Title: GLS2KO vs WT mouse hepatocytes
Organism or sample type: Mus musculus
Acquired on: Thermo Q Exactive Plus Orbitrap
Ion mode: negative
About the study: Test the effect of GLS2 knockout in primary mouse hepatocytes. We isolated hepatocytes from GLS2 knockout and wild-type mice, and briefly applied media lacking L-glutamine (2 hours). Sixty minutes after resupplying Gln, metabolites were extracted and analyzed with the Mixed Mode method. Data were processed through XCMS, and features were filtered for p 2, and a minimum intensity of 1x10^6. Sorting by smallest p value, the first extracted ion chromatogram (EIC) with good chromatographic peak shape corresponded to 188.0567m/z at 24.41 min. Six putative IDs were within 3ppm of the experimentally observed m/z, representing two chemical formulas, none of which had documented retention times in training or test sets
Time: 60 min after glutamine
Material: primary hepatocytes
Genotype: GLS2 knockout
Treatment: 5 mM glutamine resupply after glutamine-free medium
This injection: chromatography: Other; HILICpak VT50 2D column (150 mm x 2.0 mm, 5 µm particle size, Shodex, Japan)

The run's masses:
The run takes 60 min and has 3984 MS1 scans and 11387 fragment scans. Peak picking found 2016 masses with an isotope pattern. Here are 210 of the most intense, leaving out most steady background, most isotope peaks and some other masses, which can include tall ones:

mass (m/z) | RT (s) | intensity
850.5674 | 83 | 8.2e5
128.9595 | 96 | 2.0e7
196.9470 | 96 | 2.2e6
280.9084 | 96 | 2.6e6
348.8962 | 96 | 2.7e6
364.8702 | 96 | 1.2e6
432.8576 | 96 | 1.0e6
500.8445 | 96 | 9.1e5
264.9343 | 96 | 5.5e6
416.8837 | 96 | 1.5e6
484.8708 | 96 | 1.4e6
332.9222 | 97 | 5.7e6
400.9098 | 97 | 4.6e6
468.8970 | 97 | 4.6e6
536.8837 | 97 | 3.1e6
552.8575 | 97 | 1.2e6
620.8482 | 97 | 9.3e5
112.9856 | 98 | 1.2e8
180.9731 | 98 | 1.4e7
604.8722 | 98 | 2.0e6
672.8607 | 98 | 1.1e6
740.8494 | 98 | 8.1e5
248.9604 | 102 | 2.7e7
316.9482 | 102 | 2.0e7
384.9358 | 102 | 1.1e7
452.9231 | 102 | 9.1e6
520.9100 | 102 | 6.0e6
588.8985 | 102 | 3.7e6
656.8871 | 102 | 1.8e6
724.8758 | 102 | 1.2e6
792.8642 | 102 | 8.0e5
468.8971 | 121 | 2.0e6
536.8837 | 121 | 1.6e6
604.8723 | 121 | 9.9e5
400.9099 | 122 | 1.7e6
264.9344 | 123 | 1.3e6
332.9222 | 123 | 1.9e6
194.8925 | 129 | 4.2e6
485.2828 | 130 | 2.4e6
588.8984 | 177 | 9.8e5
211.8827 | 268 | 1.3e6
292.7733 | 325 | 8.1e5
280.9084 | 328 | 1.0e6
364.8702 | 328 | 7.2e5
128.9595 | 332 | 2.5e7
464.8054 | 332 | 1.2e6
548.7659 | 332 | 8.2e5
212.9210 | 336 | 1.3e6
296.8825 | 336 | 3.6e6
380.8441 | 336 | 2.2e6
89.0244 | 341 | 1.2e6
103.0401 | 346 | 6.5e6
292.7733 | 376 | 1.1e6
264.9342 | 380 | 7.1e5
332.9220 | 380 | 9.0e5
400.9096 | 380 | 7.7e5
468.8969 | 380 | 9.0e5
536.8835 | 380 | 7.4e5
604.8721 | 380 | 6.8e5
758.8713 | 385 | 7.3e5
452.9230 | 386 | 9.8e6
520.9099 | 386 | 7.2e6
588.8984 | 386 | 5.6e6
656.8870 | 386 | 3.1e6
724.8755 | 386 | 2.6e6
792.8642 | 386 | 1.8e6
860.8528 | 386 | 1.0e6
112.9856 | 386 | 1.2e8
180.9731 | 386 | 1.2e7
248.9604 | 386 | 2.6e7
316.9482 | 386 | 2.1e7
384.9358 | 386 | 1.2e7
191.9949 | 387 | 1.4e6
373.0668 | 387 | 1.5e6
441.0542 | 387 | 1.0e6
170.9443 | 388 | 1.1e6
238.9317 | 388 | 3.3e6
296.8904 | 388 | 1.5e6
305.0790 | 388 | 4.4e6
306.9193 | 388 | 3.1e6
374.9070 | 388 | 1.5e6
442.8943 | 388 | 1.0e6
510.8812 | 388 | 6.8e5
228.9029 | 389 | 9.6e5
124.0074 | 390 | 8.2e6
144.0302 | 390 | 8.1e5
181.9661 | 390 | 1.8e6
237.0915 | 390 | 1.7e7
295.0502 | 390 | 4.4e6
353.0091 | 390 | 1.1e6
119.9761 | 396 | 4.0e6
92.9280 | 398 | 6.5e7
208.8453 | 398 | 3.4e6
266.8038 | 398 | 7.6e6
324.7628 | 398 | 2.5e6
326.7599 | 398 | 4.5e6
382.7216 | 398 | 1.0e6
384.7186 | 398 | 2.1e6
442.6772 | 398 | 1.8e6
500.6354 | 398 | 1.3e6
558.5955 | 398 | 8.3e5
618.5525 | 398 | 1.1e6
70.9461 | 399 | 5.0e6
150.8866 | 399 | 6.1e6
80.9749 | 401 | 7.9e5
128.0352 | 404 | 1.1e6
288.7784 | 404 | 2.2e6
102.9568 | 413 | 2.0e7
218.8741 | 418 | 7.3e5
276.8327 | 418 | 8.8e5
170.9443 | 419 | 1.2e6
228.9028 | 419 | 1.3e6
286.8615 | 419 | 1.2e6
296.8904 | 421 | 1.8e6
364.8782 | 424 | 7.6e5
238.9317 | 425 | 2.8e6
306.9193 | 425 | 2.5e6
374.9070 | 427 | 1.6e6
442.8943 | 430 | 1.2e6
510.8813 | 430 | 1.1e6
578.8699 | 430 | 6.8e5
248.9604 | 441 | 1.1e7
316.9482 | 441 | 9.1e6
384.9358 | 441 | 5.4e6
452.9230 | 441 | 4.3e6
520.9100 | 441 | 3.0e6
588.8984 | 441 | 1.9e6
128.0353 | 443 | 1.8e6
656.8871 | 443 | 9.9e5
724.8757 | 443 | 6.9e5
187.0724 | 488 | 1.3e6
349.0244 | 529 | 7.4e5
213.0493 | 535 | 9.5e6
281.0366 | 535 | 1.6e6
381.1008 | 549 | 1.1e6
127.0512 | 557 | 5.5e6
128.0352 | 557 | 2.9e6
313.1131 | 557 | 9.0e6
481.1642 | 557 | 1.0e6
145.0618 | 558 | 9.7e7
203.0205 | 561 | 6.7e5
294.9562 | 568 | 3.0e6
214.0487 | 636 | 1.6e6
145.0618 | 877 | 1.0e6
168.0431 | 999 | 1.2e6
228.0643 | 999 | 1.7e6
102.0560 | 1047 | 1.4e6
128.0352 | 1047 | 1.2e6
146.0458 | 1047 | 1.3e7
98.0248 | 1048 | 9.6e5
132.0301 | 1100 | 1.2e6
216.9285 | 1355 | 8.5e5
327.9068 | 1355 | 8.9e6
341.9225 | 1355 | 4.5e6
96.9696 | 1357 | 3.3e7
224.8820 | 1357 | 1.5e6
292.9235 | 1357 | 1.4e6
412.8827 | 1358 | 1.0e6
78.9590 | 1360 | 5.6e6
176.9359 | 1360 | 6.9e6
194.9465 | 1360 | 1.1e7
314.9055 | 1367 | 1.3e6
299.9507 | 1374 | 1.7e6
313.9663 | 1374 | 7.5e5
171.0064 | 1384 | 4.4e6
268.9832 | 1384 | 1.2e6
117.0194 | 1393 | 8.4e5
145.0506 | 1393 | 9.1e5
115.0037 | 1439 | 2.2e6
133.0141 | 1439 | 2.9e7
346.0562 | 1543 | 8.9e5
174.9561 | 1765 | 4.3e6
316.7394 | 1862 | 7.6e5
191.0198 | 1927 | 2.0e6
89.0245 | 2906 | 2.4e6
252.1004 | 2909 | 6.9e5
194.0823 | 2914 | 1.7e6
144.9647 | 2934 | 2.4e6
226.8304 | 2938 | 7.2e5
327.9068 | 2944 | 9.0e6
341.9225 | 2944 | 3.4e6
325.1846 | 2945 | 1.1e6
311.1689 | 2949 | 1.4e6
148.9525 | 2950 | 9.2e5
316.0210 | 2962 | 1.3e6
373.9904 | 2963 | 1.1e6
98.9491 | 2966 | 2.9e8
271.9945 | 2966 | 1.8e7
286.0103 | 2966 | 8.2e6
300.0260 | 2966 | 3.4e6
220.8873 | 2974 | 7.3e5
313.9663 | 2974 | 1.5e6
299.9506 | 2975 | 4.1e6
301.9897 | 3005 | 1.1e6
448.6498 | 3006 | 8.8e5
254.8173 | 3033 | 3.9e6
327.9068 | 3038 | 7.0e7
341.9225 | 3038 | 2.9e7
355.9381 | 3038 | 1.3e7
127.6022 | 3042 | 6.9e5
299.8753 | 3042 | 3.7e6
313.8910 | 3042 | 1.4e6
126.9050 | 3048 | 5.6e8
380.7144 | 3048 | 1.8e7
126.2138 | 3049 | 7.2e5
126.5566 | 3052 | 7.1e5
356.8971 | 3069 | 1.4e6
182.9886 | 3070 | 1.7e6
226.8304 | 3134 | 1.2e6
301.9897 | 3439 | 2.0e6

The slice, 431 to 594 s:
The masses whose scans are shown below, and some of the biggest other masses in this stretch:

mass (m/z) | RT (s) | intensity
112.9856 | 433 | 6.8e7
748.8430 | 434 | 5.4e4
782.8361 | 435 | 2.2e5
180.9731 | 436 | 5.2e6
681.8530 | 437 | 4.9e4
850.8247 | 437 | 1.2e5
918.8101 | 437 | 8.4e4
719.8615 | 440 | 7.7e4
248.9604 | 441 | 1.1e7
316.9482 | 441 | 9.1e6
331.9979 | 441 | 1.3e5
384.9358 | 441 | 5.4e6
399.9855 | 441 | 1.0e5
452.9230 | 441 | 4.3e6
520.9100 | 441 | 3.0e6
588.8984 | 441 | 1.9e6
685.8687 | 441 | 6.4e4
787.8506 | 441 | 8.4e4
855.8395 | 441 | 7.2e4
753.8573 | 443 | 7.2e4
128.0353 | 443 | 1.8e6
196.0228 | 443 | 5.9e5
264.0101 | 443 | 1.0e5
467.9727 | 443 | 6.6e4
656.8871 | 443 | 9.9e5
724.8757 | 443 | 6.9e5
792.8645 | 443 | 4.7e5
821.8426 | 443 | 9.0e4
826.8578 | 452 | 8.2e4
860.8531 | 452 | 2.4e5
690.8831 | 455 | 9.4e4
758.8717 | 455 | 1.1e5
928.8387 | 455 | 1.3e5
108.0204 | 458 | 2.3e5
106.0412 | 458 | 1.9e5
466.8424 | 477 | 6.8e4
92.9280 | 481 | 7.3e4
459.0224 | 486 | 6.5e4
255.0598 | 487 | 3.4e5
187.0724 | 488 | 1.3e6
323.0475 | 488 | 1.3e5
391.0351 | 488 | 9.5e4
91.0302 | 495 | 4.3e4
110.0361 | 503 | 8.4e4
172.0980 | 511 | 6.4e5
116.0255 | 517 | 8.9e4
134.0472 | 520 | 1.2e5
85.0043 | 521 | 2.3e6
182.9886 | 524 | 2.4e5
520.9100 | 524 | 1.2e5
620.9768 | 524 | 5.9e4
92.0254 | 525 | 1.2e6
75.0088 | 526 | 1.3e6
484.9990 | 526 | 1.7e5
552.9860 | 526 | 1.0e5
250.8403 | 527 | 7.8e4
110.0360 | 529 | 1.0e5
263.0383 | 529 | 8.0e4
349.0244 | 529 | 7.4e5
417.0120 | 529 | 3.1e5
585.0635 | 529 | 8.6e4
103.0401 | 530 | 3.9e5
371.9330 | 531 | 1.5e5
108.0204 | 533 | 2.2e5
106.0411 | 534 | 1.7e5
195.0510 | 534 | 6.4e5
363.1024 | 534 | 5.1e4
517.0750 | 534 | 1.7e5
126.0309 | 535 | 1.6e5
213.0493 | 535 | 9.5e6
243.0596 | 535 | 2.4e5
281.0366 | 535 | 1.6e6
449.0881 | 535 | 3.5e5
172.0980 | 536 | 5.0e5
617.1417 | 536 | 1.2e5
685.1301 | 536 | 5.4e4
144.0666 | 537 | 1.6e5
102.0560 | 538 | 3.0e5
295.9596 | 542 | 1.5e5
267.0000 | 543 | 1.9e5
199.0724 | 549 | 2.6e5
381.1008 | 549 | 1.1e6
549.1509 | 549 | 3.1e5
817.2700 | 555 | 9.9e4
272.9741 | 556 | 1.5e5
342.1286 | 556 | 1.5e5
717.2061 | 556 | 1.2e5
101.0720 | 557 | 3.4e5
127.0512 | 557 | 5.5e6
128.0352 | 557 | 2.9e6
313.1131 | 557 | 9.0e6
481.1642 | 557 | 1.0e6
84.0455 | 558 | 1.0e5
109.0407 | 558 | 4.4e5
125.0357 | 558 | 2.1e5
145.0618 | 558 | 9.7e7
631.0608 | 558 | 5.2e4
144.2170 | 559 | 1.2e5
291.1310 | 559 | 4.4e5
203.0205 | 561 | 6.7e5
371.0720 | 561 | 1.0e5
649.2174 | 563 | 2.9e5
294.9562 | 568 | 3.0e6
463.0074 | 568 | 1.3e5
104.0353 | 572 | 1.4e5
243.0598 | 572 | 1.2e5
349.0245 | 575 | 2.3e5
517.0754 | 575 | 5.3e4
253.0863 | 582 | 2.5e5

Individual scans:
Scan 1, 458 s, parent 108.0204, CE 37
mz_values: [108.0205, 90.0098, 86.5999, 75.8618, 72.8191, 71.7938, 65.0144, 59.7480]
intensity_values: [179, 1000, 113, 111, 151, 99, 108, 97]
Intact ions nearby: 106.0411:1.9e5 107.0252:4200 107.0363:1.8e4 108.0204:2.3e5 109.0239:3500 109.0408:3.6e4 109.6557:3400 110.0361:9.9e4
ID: Likely formula C4H3N3O ([M-H]-, ion C4H2N3O-).
Ranked candidates for C4H3N3O [M-H]-: 20% 2-[amino(hydroxy)methylidene]propanedinitrile, N#CC(C#N)=C(N)O | 11% N#CCC(C#N)=NO (in silico) | 7% 2-[(hydroxyamino)methylidene]propanedinitrile, N#CC(C#N)=CNO | 62% other
Fragment ions: m/z 108.0205 C4H2N3O- precursor | m/z 90.0098 C4N3- | m/z 65.0144 C3HN2-

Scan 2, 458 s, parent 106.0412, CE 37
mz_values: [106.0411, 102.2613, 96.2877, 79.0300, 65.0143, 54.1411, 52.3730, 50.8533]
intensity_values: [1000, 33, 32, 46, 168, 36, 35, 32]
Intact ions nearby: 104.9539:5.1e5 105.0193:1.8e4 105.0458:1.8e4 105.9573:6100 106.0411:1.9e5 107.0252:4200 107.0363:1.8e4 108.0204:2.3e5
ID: The ion is C5H4N3-.
Fragment ions: m/z 106.0411 C5H4N3- precursor | m/z 79.0300 C4H3N2- | m/z 65.0143 C3HN2-

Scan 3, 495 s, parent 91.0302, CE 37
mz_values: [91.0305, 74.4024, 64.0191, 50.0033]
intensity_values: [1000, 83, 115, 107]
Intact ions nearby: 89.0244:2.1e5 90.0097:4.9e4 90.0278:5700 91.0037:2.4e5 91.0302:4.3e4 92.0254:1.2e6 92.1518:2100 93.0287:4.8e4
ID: Likely formula C5H4N2 ([M-H]-, ion C5H3N2-). The spectrum may be mixed.
Ranked candidates for C5H4N2 [M-H]-: 29% Pyrrole-2-carbonitrile, N#Cc1ccc[nH]1 | 4% 1H-pyrrole-3-carbonitrile, N#Cc1cc[nH]c1 | 67% other
Fragment ions: m/z 91.0305 C5H3N2- precursor | m/z 64.0191 C4H2N- | m/z 50.0033 C3N-

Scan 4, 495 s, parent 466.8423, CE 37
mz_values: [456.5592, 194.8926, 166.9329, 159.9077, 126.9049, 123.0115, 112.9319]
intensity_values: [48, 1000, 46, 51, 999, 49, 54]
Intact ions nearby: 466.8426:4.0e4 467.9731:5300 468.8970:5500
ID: Reads as inorganic or metal-containing ion.

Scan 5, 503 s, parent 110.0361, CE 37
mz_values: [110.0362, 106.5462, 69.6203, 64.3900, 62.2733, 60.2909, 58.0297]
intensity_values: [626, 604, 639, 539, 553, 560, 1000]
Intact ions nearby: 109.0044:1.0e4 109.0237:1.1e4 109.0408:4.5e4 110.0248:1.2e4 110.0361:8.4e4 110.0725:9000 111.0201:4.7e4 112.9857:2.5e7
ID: The ion is C4H4N3O-. This ion alone may not settle the call. Some main peaks are unassigned, so the spectrum may be mixed.

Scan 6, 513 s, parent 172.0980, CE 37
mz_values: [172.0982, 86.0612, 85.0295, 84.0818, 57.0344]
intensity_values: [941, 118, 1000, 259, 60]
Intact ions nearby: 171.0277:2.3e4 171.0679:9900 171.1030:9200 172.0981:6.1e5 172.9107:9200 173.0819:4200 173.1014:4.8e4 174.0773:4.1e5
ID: Likely formula C8H15NO3 ([M-H]-, ion C8H14NO3-).
Ranked candidates for C8H15NO3 [M-H]-: 33% CC(C)(C(=O)O)N1CCOCC1 | 67% other
Fragment ions: m/z 172.0982 C8H14NO3- precursor | m/z 86.0612 C4H8NO- | m/z 85.0295 C4H5O2- | m/z 84.0818 C5H10N- | m/z 57.0344 C3H5O-

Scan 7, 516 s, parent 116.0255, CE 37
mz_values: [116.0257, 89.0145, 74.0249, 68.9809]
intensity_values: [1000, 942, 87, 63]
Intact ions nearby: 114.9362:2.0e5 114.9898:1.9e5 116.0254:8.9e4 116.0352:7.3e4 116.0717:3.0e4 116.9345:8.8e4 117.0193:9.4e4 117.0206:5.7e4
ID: Likely formula C6H3N3 ([M-H]-, ion C6H2N3-).
Ranked candidates for C6H3N3 [M-H]-: 10% prop-1-ene-1,1,3-tricarbonitrile, N#CCC=C(C#N)C#N | 4% 1H-pyrrole-3,4-dicarbonitrile, N#Cc1c[nH]cc1C#N | 3% 1H-pyrrole-2,3-dicarbonitrile, N#Cc1cc[nH]c1C#N | 83% other

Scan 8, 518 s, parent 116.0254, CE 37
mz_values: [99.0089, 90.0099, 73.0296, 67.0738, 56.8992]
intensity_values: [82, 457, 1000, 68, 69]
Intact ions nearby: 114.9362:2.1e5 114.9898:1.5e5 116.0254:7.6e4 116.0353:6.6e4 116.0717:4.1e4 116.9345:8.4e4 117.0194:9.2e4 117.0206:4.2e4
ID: The ion is C6H2N3-. This scan alone may not settle the call. Some main peaks are unassigned, so the spectrum may be mixed. The spectrum may be mixed.

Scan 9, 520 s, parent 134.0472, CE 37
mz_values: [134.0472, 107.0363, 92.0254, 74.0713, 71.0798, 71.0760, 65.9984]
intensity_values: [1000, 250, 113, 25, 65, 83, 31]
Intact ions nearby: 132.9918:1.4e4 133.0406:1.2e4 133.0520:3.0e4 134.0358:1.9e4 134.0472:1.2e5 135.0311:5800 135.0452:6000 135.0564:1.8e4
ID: [M-H]- of C5H5N5; a weak lead is Adenine, Nc1nc[nH]c2ncnc1-2 or something close to it.
Ranked candidates for C5H5N5 [M-H]-: 32% Adenine, Nc1nc[nH]c2ncnc1-2 | 7% 4-amino-1H-imidazole-5-carboximidoyl isocyanide, [C-]#[N+]C(=N)c1[nH]cnc1N | 7% 2-Aminopurine, Nc1ncc2[nH]cnc2n1 | 5% 3H-imidazo[4,5-b]pyrazin-5-amine, Nc1cnc2nc[nH]c2n1 | 4% Zarzissine, Nc1nc2cnncc2[nH]1 | 45% other
Fragment ions: m/z 134.0472 C5H4N5- precursor | m/z 107.0363 C4H3N4- | m/z 92.0254 C4H2N3-

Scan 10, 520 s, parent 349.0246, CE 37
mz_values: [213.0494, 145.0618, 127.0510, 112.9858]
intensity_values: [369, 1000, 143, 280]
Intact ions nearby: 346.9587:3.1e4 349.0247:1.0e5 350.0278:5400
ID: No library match. Ranked ion formulas (unconfirmed): C13H9N4O6S-, score 0.08.

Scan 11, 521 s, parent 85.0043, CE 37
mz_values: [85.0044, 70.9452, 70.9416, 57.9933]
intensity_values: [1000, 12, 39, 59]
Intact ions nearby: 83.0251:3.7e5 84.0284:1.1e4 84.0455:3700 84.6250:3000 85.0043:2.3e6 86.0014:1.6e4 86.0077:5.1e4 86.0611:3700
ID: Likely formula C2H2N2O2 ([M-H]-, ion C2HN2O2-).
Ranked candidates for C2H2N2O2 [M-H]-: 28% 1-cyano-N-hydroxyformamide, N#CC(=O)NO | 72% other
Fragment ions: m/z 85.0044 C2HN2O2- precursor | m/z 57.9933 CNO2-

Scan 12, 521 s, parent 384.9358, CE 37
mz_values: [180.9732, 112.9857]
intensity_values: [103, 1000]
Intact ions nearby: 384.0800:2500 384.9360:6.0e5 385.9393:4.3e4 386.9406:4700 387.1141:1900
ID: Probably not a sample metabolite as such: salt cluster ion, C6O6F9Na2-.

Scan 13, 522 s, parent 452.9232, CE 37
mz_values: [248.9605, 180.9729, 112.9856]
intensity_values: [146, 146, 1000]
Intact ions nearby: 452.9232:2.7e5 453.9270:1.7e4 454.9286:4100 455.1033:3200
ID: Reads as inorganic or metal-containing ion.

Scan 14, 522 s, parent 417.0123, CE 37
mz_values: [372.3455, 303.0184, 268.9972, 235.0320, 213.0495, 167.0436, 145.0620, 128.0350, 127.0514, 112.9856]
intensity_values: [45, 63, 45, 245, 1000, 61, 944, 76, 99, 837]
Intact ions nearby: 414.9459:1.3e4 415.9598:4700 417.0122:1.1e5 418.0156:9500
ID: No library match. Formula: undetermined.

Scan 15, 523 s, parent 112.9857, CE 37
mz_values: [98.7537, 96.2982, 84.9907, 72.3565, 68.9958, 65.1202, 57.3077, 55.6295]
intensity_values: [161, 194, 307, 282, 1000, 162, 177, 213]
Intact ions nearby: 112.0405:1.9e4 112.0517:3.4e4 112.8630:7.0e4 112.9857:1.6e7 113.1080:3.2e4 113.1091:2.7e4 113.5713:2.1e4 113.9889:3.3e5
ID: The ion is C2F3O2-. May be an in-source fragment.
Fragment ions: m/z 84.9907 CF3O- | m/z 68.9958 CF3-

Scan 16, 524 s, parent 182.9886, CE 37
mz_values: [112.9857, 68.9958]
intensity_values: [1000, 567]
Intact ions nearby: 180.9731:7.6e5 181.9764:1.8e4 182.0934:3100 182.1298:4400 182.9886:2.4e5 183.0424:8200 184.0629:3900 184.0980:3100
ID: The ion is C3HF6O2-.
Fragment ions: m/z 112.9857 C2F3O2- | m/z 68.9958 CF3-

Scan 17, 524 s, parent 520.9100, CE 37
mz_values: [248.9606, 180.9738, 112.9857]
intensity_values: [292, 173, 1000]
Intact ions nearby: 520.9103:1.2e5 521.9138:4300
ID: Reads as inorganic or metal-containing ion.

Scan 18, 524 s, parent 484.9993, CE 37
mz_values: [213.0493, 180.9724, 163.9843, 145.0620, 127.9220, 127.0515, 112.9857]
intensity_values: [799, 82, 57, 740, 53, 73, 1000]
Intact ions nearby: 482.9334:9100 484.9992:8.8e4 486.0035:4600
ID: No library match. Formula: undetermined.

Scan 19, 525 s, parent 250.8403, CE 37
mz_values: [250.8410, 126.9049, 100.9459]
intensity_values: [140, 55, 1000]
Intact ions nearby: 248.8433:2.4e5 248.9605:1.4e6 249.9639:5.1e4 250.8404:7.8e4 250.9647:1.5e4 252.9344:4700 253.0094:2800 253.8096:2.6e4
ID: Reads as inorganic or metal-containing ion.

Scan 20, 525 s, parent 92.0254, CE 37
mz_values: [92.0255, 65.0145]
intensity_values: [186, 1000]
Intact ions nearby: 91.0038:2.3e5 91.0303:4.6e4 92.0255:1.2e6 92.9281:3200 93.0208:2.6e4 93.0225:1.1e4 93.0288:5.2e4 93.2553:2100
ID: Likely formula C4H3N3 ([M-H]-, ion C4H2N3-). Class: Organonitrogen compounds.
Ranked candidates for C4H3N3 [M-H]-: 47% 2-(aminomethylidene)propanedinitrile, N#CC(C#N)=CN | 5% 2-aminobut-2-enedinitrile, N#CC=C(N)C#N | 4% 1H-pyrazole-4-carbonitrile, N#Cc1cn[nH]c1 | 44% other
Fragment ions: m/z 92.0255 C4H2N3- precursor | m/z 65.0145 C3HN2-

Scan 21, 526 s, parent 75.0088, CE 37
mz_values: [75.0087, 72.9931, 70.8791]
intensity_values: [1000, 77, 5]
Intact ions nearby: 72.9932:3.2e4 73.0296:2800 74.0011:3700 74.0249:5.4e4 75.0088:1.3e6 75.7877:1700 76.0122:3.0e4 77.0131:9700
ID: Tentative composition C2H3O3-. May be an in-source fragment.

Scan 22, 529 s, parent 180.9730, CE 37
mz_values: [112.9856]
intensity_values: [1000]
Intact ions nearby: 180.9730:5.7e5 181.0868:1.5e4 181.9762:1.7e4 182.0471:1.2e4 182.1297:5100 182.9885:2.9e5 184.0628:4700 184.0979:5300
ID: [M-H+HCOONa]- of C2HF3O2; best candidate, uncertain: Trifluoroacetic acid, O=C(O)C(F)(F)F. This ion alone may not settle the call.
Fragment ions: m/z 112.9856 C2F3O2-

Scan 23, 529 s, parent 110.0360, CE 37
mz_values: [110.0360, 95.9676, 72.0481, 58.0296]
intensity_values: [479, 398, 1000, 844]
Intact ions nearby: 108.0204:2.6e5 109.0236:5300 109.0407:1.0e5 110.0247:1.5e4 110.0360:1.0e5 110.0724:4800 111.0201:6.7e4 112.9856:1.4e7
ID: Tentative composition C4H4N3O-. Some main peaks are unassigned, so the spectrum may be mixed.

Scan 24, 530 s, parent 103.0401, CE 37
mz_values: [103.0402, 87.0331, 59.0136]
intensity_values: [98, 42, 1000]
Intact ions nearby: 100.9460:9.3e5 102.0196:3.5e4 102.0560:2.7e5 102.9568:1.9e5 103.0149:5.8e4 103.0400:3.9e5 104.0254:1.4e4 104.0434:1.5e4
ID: The ion is C4H7O3-.
Fragment ions: m/z 103.0402 C4H7O3- precursor | m/z 59.0136 C2H3O2-

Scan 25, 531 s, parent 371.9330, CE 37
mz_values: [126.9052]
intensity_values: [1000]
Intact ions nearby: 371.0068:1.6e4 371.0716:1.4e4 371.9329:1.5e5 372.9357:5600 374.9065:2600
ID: Reads as inorganic or metal-containing ion.

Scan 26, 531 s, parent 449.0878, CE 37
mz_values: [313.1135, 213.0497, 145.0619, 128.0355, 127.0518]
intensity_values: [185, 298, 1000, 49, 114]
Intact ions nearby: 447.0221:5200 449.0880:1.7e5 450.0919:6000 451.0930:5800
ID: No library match. Ranked ion formulas (unconfirmed): C16H21N2O11S-, score 0.23.

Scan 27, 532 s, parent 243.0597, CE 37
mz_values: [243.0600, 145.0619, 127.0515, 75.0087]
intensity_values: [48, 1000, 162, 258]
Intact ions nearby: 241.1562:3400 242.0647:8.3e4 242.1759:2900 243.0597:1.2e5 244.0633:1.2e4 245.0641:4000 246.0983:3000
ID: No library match. Formula: undetermined.

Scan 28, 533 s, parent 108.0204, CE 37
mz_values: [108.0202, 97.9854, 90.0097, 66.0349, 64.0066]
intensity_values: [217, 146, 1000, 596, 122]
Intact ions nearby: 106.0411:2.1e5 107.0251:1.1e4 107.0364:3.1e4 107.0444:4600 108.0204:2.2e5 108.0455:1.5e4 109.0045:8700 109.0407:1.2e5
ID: Likely formula C4H3N3O ([M-H]-, ion C4H2N3O-).
Fragment ions: m/z 108.0202 C4H2N3O- precursor | m/z 90.0097 C4N3- | m/z 64.0066 C3N2-•

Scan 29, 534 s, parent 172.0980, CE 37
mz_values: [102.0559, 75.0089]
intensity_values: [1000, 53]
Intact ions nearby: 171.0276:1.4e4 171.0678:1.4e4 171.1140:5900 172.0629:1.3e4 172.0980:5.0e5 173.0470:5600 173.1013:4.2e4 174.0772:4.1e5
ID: Likely formula C8H15NO3 ([M-H]-, ion C8H14NO3-). Class: Carboxylic acids and derivatives.
Fragment ions: m/z 102.0559 C4H8NO2- | m/z 75.0089 C2H3O3-

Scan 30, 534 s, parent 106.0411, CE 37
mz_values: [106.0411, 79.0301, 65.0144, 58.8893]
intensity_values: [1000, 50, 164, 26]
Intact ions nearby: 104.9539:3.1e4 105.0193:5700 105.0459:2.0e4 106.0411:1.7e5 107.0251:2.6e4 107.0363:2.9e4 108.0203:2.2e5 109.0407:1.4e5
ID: The ion is C5H4N3-.
Fragment ions: m/z 106.0411 C5H4N3- precursor | m/z 79.0301 C4H3N2- | m/z 65.0144 C3HN2-

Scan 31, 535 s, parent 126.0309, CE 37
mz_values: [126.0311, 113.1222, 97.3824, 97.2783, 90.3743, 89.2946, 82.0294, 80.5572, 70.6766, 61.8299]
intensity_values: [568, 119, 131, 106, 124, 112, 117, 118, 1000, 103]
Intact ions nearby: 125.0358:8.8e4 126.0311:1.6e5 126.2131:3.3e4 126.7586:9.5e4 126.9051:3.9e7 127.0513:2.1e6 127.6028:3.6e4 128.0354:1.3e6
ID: Tentative composition C4H4N3O2-. This scan alone may not settle the call. Some main peaks are unassigned, so the spectrum may be mixed.

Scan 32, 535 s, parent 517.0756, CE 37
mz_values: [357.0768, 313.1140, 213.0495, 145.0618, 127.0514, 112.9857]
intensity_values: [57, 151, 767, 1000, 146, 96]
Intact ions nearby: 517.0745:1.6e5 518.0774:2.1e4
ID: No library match. Formula: undetermined.

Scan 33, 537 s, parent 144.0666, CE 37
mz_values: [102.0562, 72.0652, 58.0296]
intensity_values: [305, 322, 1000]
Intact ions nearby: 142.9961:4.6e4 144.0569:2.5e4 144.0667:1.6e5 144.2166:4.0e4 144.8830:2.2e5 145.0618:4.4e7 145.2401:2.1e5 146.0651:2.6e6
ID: Likely formula C6H11NO3 ([M-H]-, ion C6H10NO3-).
Ranked candidates for C6H11NO3 [M-H]-: 36% 4-acetamidobutanoate, CC(=O)NCCCC(=O)O | 24% 2-acetamidobutanoic acid, CCC(NC(C)=O)C(=O)O | 40% other
Fragment ions: m/z 102.0562 C4H8NO2- | m/z 58.0296 C2H4NO-

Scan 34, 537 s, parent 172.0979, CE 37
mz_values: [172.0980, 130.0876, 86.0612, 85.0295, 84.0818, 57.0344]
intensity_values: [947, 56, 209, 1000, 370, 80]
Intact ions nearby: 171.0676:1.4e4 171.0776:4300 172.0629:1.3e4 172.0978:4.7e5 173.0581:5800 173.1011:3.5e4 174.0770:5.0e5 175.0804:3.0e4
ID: The ion is C8H14NO3-.
Fragment ions: m/z 172.0980 C8H14NO3- precursor | m/z 130.0876 C6H12NO2- | m/z 86.0612 C4H8NO- | m/z 85.0295 C4H5O2- | m/z 84.0818 C5H10N- | m/z 57.0344 C3H5O-

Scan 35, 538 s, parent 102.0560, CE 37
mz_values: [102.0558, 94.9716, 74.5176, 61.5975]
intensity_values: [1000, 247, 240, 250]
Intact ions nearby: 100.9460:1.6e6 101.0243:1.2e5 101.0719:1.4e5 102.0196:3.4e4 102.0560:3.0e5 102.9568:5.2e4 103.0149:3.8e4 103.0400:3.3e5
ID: Tentative composition C4H8NO2-. May be an in-source fragment.

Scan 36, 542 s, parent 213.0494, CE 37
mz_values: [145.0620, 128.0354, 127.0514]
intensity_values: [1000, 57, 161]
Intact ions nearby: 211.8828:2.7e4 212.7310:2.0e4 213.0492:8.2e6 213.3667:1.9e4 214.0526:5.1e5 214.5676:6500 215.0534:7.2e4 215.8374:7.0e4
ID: [M-H+HCOONa]- of C5H10N2O3, probably Glutamine, NC(=O)CCC(N)C(=O)O. This ion alone may not settle the call.
Fragment ions: m/z 145.0620 C5H9N2O3- | m/z 128.0354 C5H6NO3- | m/z 127.0514 C5H7N2O2-

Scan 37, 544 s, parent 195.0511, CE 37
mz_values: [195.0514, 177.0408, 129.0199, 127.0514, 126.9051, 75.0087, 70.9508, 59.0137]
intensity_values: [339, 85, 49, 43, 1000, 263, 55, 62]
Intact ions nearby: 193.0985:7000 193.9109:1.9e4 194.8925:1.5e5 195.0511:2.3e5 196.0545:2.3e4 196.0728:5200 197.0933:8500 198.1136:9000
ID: The ion is C6H11O7-. Some main peaks are unassigned, so the spectrum may be mixed.

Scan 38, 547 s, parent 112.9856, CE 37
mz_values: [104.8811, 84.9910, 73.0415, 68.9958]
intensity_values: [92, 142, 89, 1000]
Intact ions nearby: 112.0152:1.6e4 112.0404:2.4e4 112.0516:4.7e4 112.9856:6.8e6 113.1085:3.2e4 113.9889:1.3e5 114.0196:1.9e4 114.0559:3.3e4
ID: This mass peaks at the same time as that of scan 22, and together they fit one molecule, C2HF3O2, as [M-H+HCOONa]- there and [M-H]- here. That would make the ion C2F3O2-.
Fragment ions: m/z 84.9910 CF3O- | m/z 68.9958 CF3-

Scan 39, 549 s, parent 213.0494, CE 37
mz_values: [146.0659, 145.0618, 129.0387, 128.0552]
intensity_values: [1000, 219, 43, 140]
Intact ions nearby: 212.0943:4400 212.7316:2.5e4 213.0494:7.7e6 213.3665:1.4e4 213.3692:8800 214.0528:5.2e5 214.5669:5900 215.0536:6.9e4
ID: Tentative composition C6H10N2NaO5-. This ion alone may not settle the call. Some main peaks are unassigned, so the spectrum may be mixed.

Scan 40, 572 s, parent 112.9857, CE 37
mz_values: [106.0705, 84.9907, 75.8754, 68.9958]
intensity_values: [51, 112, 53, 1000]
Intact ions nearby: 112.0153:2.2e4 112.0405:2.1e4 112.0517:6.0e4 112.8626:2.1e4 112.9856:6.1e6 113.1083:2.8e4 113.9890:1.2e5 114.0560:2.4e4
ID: This mass peaks at the same time as that of scan 22, and together they fit one molecule, C2HF3O2, as [M-H+HCOONa]- there and [M-H]- here. So this ion is probably C2F3O2-.
Fragment ions: m/z 84.9907 CF3O- | m/z 68.9958 CF3-

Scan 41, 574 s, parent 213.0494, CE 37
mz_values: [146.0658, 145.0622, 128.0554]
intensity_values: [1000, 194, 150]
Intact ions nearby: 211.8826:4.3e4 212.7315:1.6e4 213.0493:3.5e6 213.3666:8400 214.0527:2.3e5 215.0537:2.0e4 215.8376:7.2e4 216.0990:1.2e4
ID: Tentative composition C6H10N2NaO5-. This ion alone may not settle the call. Some main peaks are unassigned, so the spectrum may be mixed.

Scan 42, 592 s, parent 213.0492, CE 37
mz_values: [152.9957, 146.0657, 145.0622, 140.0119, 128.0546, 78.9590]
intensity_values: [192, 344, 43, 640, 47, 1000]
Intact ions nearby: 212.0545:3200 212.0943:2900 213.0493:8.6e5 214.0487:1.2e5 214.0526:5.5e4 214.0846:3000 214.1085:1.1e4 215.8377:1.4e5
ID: Tentative composition C6H10N2NaO5-. This ion alone may not settle the call. Some main peaks are unassigned, so the spectrum may be mixed.

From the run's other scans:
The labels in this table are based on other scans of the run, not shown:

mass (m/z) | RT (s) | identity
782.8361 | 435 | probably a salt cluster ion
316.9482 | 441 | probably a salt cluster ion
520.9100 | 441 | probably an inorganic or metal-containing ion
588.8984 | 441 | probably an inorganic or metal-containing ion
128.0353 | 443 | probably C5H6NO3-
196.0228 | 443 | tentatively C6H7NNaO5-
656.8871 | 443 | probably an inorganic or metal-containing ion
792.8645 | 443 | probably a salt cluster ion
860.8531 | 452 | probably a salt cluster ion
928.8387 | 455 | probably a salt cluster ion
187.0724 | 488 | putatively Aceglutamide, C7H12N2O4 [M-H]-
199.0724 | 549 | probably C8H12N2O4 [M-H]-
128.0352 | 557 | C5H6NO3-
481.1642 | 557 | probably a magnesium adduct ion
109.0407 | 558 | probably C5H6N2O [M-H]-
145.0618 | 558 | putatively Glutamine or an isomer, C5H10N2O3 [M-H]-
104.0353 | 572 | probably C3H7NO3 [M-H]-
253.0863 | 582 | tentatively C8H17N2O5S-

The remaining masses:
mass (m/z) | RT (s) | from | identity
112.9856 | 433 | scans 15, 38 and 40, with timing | probably [M-H]- of the molecule that gives 180.9731 (tentatively Trifluoroacetic acid), usually a lab contaminant
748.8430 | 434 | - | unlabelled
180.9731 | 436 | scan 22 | tentatively Trifluoroacetic acid, C2HF3O2 [M-H+HCOONa]-, usually a lab contaminant
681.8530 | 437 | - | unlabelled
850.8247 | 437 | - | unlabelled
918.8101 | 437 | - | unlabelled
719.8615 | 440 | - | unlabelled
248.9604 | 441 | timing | probably [2M+Na-2H]- of the molecule that gives 180.9731 (tentatively Trifluoroacetic acid), usually a lab contaminant
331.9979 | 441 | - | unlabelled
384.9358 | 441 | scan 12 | probably a salt cluster ion
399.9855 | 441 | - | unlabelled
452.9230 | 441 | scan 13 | probably an inorganic or metal-containing ion
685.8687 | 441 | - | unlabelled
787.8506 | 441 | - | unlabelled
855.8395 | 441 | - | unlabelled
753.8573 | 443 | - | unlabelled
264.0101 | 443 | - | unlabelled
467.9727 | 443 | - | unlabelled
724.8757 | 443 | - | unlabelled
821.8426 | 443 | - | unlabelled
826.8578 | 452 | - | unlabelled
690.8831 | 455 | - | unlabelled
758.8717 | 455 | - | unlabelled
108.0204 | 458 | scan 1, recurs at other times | probably C4H3N3O [M-H]- (perhaps background, or a peak's tail)
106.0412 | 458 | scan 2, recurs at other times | C5H4N3- (perhaps background, or a peak's tail)
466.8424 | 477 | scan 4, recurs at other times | probably an inorganic or metal-containing ion (perhaps background, or a peak's tail)
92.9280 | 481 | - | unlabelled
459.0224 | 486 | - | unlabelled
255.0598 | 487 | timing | probably [M-H+HCOONa]- of the molecule that gives 187.0724 (putatively Aceglutamide)
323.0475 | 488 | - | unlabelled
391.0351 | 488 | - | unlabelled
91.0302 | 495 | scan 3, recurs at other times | probably C5H4N2 [M-H]- (the spectrum may be mixed) (perhaps background, or a peak's tail)
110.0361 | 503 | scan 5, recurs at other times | probably C4H4N3O- (the spectrum may be mixed) (perhaps background, or a peak's tail)
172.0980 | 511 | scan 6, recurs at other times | probably C8H15NO3 [M-H]- (perhaps background, or a peak's tail)
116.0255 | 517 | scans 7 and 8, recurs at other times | probably C6H3N3 [M-H]- (perhaps background, or a peak's tail)
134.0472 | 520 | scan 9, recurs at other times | tentatively Adenine or an isomer, C5H5N5 [M-H]- (perhaps background, or a peak's tail)
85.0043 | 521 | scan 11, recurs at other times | probably C2H2N2O2 [M-H]- (perhaps background, or a peak's tail)
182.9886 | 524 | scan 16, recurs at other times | C3HF6O2- (perhaps background, or a peak's tail)
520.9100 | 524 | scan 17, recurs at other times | probably an inorganic or metal-containing ion (perhaps background, or a peak's tail)
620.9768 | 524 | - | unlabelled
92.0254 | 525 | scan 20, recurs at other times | probably C4H3N3 [M-H]- (perhaps background, or a peak's tail)
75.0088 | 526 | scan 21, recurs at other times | tentatively C2H3O3- (perhaps background, or a peak's tail)
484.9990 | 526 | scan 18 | unlabelled
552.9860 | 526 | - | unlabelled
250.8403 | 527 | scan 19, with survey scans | probably an isotope peak of 248.8432
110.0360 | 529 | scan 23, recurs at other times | tentatively C4H4N3O- (the spectrum may be mixed) (perhaps background, or a peak's tail)
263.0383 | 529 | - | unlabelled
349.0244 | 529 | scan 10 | unlabelled
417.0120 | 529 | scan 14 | unlabelled
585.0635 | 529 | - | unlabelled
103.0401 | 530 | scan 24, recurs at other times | C4H7O3- (perhaps background, or a peak's tail)
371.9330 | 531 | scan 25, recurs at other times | probably an inorganic or metal-containing ion (perhaps background, or a peak's tail)
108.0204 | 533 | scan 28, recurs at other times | probably C4H3N3O [M-H]- (perhaps background, or a peak's tail)
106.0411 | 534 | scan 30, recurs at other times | C5H4N3- (perhaps background, or a peak's tail)
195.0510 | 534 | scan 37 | probably C6H11O7- (the spectrum may be mixed)
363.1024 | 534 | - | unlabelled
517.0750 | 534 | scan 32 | unlabelled
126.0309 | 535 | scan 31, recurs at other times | tentatively C4H4N3O2- (the spectrum may be mixed) (perhaps background, or a peak's tail)
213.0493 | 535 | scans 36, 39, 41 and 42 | likely Glutamine, C5H10N2O3 [M-H+HCOONa]-
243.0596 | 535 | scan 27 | unlabelled
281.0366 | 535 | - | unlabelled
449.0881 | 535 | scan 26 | unlabelled
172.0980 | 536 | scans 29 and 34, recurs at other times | probably C8H15NO3 [M-H]- (perhaps background, or a peak's tail)
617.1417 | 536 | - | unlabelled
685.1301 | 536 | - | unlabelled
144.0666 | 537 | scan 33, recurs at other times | probably C6H11NO3 [M-H]- (perhaps background, or a peak's tail)
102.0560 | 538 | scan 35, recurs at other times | tentatively C4H8NO2- (perhaps background, or a peak's tail)
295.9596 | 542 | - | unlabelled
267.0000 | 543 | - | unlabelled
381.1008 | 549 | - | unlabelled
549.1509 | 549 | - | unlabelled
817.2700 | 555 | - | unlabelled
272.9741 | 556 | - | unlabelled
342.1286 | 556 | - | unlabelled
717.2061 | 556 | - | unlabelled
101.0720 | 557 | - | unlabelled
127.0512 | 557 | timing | probably [M-H-H2O]- of the molecule that gives 145.0618 (putatively Glutamine or an isomer)
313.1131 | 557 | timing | probably [2M+Na-2H]- of the molecule that gives 145.0618 (putatively Glutamine or an isomer)
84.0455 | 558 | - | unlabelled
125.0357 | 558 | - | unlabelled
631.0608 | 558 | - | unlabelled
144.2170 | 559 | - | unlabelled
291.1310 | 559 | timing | probably [2M-H]- of the molecule that gives 145.0618 (putatively Glutamine or an isomer)
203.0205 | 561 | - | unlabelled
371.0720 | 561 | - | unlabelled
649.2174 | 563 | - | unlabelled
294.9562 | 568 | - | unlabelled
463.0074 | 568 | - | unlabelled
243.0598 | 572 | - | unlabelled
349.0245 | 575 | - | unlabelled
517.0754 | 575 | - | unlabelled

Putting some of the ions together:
- At 436 s, 3 masses probably come from one molecule, tentatively Trifluoroacetic acid (C2HF3O2), usually a lab contaminant: 180.9731 [M-H+HCOONa]-, 112.9856 [M-H]- and 248.9604 [2M+Na-2H]-.
- At 488 s, 2 masses probably come from one molecule, putatively Aceglutamide (C7H12N2O4): 187.0724 [M-H]- and 255.0598 [M-H+HCOONa]-.
- At 558 s, 4 masses probably come from one molecule, putatively Glutamine or an isomer (C5H10N2O3): 145.0618 [M-H]-, 127.0512 [M-H-H2O]-, 291.1310 [2M-H]- and 313.1131 [2M+Na-2H]-.